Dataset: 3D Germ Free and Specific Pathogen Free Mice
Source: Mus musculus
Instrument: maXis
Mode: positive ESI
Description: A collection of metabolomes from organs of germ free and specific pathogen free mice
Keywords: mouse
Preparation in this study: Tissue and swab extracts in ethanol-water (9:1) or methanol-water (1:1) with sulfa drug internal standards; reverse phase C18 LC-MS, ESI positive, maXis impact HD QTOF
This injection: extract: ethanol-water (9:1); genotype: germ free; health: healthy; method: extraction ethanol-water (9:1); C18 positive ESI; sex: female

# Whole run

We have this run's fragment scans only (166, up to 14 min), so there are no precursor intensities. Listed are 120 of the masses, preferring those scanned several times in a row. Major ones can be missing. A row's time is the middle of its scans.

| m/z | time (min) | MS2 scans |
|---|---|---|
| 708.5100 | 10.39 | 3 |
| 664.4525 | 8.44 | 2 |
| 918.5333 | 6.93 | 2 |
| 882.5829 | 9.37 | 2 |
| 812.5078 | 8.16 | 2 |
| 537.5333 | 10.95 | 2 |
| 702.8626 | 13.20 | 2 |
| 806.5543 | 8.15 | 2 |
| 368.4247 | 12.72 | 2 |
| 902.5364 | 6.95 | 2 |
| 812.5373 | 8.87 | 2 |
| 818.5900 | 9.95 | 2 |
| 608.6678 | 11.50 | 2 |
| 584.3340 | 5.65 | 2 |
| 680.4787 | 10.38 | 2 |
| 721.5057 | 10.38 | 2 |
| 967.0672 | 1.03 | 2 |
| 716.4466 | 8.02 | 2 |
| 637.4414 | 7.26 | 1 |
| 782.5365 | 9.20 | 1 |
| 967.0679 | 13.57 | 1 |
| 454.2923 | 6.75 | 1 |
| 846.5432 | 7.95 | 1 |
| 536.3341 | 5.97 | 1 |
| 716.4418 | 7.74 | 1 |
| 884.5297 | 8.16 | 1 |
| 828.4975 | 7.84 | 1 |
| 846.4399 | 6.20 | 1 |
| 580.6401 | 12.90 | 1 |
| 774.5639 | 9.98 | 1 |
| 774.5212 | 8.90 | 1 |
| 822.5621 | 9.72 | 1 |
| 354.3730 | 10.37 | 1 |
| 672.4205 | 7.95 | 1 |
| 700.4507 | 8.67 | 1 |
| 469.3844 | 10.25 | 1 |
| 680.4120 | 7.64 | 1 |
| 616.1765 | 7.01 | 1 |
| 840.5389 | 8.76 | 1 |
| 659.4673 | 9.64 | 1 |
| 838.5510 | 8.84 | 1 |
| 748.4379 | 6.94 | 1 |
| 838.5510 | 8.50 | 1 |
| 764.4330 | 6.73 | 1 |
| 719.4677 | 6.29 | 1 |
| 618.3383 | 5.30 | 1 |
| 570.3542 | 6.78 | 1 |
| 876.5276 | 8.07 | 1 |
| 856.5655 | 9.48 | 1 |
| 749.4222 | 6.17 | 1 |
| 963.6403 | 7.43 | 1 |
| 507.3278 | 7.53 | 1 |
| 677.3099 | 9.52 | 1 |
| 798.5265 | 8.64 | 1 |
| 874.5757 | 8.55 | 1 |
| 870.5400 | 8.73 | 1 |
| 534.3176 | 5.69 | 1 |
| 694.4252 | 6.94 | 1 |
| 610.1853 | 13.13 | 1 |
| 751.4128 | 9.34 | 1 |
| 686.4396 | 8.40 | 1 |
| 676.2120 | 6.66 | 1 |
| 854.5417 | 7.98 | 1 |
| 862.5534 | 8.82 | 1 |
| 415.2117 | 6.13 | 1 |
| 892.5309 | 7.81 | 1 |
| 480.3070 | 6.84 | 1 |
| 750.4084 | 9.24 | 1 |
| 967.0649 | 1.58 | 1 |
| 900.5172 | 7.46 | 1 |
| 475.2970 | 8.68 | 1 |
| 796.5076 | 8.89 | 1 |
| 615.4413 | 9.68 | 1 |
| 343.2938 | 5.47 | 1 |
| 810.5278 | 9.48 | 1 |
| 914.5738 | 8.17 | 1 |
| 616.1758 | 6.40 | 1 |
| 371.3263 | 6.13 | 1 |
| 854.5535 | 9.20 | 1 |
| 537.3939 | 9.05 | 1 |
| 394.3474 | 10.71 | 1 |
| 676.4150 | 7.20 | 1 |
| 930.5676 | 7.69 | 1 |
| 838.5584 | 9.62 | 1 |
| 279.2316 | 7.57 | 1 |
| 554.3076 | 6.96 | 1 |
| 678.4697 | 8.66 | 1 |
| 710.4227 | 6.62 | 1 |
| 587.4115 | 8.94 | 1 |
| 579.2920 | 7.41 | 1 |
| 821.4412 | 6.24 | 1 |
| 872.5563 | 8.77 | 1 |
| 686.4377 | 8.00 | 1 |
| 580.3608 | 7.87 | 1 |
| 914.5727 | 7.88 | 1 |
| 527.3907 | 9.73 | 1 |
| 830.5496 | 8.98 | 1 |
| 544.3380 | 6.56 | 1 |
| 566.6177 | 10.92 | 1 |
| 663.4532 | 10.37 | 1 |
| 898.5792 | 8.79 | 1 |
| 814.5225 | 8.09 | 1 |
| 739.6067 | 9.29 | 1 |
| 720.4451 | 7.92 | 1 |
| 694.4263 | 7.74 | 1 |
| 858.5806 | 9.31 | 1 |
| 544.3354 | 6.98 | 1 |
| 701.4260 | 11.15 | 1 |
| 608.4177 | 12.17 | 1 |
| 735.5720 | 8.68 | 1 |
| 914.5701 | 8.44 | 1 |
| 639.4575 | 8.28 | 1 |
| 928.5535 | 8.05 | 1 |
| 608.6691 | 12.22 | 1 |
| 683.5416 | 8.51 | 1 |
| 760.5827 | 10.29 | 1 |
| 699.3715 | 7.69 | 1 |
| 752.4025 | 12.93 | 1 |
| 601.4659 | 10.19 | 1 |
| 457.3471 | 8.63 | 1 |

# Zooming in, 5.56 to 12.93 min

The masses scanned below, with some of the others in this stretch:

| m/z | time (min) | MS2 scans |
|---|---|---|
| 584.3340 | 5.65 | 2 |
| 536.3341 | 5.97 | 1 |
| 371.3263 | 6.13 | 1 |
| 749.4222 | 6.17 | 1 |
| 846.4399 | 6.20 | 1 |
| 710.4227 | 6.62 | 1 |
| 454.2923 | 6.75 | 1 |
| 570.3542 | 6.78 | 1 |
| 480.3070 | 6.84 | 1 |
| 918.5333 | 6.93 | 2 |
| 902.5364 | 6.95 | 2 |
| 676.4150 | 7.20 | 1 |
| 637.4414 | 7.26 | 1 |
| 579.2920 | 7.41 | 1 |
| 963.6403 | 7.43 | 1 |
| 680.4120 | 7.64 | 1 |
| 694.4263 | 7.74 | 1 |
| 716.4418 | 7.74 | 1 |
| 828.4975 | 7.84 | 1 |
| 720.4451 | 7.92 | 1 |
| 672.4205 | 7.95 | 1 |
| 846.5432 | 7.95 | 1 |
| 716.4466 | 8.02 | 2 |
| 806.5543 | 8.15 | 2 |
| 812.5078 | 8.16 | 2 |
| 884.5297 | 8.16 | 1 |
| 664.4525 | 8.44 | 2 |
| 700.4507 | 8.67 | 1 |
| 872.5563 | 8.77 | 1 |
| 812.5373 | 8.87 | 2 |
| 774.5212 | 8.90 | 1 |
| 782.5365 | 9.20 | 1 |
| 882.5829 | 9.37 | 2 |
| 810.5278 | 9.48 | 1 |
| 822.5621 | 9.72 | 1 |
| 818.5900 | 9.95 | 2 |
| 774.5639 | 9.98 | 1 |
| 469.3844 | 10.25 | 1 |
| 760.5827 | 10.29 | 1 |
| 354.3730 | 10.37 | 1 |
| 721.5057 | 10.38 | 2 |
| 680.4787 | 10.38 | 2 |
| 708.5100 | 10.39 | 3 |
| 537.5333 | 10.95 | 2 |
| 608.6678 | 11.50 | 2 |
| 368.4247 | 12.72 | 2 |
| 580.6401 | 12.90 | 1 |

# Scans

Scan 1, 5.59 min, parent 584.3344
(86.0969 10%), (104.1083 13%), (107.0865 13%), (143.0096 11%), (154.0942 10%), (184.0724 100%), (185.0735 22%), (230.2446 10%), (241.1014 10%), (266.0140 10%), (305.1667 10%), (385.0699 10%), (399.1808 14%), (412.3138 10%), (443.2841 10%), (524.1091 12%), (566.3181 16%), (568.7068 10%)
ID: Ion formula C30H51NO8P+; adduct and structure open. Confidence 0.95. Class: Glycerophospholipids.
Peak assignments: m/z 399.1808 C19H30NO6P+• | m/z 241.1014 C19H13+ | m/z 143.0096 C2H8O5P+ | m/z 107.0865 C8H11+ | m/z 86.0969 C5H12N+

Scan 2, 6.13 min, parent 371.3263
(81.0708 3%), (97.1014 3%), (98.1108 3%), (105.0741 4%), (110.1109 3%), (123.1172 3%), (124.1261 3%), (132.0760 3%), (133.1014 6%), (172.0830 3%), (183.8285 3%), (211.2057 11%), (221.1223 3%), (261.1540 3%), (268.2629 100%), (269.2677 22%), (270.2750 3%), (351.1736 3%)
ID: Ion formula C21H43N2O3+; adduct and structure open. Confidence 0.99.
Peak assignments: m/z 268.2629 C17H34NO+ | m/z 211.2057 C14H27O+ | m/z 133.1014 C10H13+

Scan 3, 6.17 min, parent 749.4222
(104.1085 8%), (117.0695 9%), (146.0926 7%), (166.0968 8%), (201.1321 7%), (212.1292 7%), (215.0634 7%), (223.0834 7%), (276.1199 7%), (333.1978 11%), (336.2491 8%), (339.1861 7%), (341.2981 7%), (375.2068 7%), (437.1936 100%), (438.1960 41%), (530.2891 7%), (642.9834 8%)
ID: Low-mass fragments fit 166.0968 C8H12N3O+, 117.0695 C9H9+. No confident formula. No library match.

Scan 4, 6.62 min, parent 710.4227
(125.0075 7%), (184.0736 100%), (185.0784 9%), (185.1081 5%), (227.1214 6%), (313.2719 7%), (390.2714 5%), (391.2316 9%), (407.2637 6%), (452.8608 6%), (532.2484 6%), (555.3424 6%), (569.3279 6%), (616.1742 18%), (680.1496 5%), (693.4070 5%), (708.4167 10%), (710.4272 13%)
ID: Best ion formula, uncertain: C34H65NO12P+. Confidence 0.57.
Peak assignments: m/z 710.4272 C34H65NO12P+ (precursor) | m/z 532.2484 C21H43NO12P+ | m/z 407.2637 C20H39O8+ | m/z 391.2316 C19H35O8+ | m/z 313.2719 C19H37O3+

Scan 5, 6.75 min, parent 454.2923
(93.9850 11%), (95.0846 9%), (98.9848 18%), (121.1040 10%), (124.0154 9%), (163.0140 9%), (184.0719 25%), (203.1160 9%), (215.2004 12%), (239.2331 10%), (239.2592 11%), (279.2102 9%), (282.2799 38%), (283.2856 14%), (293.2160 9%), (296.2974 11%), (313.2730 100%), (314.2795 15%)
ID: Best ion formula, uncertain: C21H45NO7P+. Confidence 0.80. Class: Glycerophospholipids.
Peak assignments: m/z 313.2730 C19H37O3+ | m/z 282.2799 C18H36NO+ | m/z 215.2004 C13H27O2+ | m/z 124.0154 C2H7NO3P+ | m/z 98.9848 H4O4P+ | m/z 95.0846 C7H11+

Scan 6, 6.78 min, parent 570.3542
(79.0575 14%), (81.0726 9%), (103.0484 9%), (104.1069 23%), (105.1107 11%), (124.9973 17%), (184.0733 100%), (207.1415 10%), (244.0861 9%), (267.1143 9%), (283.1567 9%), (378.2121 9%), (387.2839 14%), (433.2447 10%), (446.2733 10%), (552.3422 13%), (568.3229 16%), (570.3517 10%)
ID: lysophosphatidylcholine; LPC 22:5; C30H52NO7P; [M+H]+.
Peak assignments: m/z 570.3517 C30H53NO7P+ (precursor) | m/z 552.3422 C30H51NO6P+ | m/z 267.1143 C14H20O3P+ | m/z 104.1069 C5H14NO+

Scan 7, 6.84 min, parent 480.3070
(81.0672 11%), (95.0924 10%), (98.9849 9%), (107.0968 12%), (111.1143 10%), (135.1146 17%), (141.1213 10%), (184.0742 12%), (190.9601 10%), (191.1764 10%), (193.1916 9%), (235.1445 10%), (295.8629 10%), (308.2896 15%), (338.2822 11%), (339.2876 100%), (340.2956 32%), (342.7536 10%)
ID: Ion formula C23H47NO7P+; adduct and structure open. Confidence 0.92. Class: Glycerophospholipids.
Peak assignments: m/z 339.2876 C21H39O3+ | m/z 338.2822 C17H41NO3P+ | m/z 235.1445 C11H24O3P+ | m/z 98.9849 H4O4P+

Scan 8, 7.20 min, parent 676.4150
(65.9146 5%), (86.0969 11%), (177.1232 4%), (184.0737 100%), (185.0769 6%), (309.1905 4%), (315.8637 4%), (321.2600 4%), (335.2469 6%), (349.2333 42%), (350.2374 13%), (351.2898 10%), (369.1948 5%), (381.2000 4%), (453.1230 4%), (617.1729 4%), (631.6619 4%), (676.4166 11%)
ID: A weak lead: PS 28:2, C34H62NO10P, [M+H]+. Confidence 0.57.
Peak assignments: m/z 676.4166 C34H63NO10P+ (precursor) | m/z 351.2898 C22H39O3+ | m/z 86.0969 C5H12N+

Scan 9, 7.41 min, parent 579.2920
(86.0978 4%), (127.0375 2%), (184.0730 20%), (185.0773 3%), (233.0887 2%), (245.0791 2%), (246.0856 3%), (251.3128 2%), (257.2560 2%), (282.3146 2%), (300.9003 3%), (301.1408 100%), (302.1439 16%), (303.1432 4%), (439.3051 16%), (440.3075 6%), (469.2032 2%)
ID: Best ion formula, uncertain: C32H44NaO8+. Confidence 0.86.
Peak assignments: m/z 301.1408 C16H22NaO4+

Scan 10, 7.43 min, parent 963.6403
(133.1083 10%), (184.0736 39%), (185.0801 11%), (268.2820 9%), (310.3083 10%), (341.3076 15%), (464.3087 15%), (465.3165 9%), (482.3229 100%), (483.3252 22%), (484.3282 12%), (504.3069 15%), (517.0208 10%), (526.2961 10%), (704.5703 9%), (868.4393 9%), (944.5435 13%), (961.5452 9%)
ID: Best ion formula, uncertain: C46H97N2O14P2+. A better scan would help confirm this. Confidence 0.72.
Peak assignments: m/z 504.3069 C25H47NO7P+ | m/z 482.3229 C23H49NO7P+ | m/z 185.0801 C9H13O4+

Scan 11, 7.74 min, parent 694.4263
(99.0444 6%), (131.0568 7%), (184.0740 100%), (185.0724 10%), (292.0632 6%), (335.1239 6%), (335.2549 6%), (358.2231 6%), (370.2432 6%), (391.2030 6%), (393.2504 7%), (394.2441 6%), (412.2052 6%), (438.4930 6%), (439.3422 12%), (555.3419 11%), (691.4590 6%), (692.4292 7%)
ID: Low-mass fragments fit 99.0444 C5H7O2+. No confident formula. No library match.

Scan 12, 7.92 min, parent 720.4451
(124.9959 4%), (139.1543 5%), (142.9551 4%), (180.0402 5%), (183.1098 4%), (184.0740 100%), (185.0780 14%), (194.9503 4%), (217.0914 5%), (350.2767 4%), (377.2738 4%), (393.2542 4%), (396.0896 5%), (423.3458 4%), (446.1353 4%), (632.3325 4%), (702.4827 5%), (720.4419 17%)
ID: Likely the lipid PC 28:3;O3 (C36H66NO11P, [M+H]+). Confidence 0.74.
Peak assignments: m/z 720.4419 C36H67NO11P+ (precursor) | m/z 423.3458 C26H47O4+ | m/z 393.2542 C23H38O3P+

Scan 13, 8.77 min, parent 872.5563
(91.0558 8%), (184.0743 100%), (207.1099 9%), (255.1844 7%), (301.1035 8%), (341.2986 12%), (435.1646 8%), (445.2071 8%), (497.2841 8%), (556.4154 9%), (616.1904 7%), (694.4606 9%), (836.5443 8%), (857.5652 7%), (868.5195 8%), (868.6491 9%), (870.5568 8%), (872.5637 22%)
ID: Best ion formula, uncertain: C46H81NO12P+. What was isolated is the M+2 isotope of that ion. Confidence 0.54.

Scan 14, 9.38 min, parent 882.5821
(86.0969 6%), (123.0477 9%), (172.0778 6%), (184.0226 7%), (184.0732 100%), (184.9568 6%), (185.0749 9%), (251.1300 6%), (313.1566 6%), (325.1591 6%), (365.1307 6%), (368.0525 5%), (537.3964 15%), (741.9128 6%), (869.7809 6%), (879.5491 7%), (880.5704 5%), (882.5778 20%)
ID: Best ion formula, uncertain: C48H85NO11P+. Confidence 0.57.
Peak assignments: m/z 882.5778 C48H85NO11P+ (precursor) | m/z 368.0525 C15H15NO8P+ | m/z 325.1591 C24H21O+ | m/z 313.1566 C16H26O4P+ | m/z 86.0969 C5H12N+

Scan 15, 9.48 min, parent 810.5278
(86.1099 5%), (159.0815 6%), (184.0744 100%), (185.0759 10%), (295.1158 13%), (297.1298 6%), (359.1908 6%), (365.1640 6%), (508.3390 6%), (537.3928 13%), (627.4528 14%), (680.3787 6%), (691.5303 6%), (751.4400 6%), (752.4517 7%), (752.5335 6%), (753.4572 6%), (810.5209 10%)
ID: Ion formula C44H77NO10P+; adduct and structure open. Confidence 0.97. Class: Glycerophospholipids.
Peak assignments: m/z 810.5209 C44H77NO10P+ (precursor) | m/z 752.4517 C40H67NO10P+ | m/z 627.4528 C39H64O4P+ | m/z 508.3390 C25H51NO7P+ | m/z 295.1158 C15H19O6+

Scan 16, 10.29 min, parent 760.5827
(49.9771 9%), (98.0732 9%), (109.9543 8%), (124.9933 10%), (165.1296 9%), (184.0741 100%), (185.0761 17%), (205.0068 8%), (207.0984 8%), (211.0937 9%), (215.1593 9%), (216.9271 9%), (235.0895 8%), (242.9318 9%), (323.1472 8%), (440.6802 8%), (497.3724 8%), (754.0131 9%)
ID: [M+H]+ of PC 34:1, C42H82NO8P (rule-based lipid annotation).

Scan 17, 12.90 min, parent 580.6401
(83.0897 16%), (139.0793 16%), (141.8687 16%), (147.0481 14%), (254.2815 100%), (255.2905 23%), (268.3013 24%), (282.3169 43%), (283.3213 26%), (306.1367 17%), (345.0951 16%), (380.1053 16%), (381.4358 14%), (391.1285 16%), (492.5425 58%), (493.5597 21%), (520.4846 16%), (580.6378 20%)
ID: Best ion formula, uncertain: C39H82NO+. A better scan would help confirm this. Some main peaks are unassigned, so the spectrum may be mixed.

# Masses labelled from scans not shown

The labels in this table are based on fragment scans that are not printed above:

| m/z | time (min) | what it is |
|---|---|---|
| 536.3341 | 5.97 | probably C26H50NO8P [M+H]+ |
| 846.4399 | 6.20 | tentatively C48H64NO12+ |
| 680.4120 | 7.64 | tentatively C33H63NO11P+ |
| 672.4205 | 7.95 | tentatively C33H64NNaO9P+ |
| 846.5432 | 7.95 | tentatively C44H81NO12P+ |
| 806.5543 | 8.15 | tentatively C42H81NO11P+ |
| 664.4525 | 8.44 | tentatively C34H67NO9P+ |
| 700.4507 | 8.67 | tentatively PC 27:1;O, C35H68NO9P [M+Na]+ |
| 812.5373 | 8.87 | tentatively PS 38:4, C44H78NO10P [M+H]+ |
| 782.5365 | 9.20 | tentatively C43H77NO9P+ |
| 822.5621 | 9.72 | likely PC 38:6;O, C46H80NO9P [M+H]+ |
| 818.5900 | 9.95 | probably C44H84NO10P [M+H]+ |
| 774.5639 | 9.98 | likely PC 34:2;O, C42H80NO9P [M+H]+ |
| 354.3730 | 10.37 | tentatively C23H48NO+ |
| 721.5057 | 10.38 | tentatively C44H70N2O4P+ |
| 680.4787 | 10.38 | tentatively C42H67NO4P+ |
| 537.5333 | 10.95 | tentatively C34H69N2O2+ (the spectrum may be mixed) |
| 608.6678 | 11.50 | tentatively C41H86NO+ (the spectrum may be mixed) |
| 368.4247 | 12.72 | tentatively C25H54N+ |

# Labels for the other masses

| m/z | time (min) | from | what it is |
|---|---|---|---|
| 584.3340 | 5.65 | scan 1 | C30H51NO8P+ |
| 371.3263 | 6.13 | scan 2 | C21H43N2O3+ |
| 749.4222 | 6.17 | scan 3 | unknown |
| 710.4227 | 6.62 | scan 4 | tentatively C34H65NO12P+ |
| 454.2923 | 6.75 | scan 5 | tentatively C21H45NO7P+ |
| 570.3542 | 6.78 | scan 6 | LPC 22:5, C30H52NO7P [M+H]+ |
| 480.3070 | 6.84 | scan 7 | C23H47NO7P+ |
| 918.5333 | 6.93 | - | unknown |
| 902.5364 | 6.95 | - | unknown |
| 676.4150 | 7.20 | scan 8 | tentatively PS 28:2, C34H62NO10P [M+H]+ |
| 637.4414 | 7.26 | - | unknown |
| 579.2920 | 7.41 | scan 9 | tentatively C32H44NaO8+ |
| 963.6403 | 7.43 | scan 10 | tentatively C46H97N2O14P2+ |
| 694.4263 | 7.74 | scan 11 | unknown |
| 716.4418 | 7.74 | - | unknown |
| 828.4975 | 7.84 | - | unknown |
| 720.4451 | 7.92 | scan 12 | likely PC 28:3;O3, C36H66NO11P [M+H]+ |
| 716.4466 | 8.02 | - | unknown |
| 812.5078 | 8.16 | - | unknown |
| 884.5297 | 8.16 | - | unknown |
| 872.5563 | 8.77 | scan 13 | perhaps an isotope peak of C46H81NO12P+ |
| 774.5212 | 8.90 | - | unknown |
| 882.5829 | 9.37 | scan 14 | tentatively C48H85NO11P+ |
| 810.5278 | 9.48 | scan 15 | C44H77NO10P+ |
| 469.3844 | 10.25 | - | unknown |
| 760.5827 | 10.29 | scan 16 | PC 34:1, C42H82NO8P [M+H]+ |
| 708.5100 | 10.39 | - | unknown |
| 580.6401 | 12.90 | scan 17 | tentatively C39H82NO+ (the spectrum may be mixed) |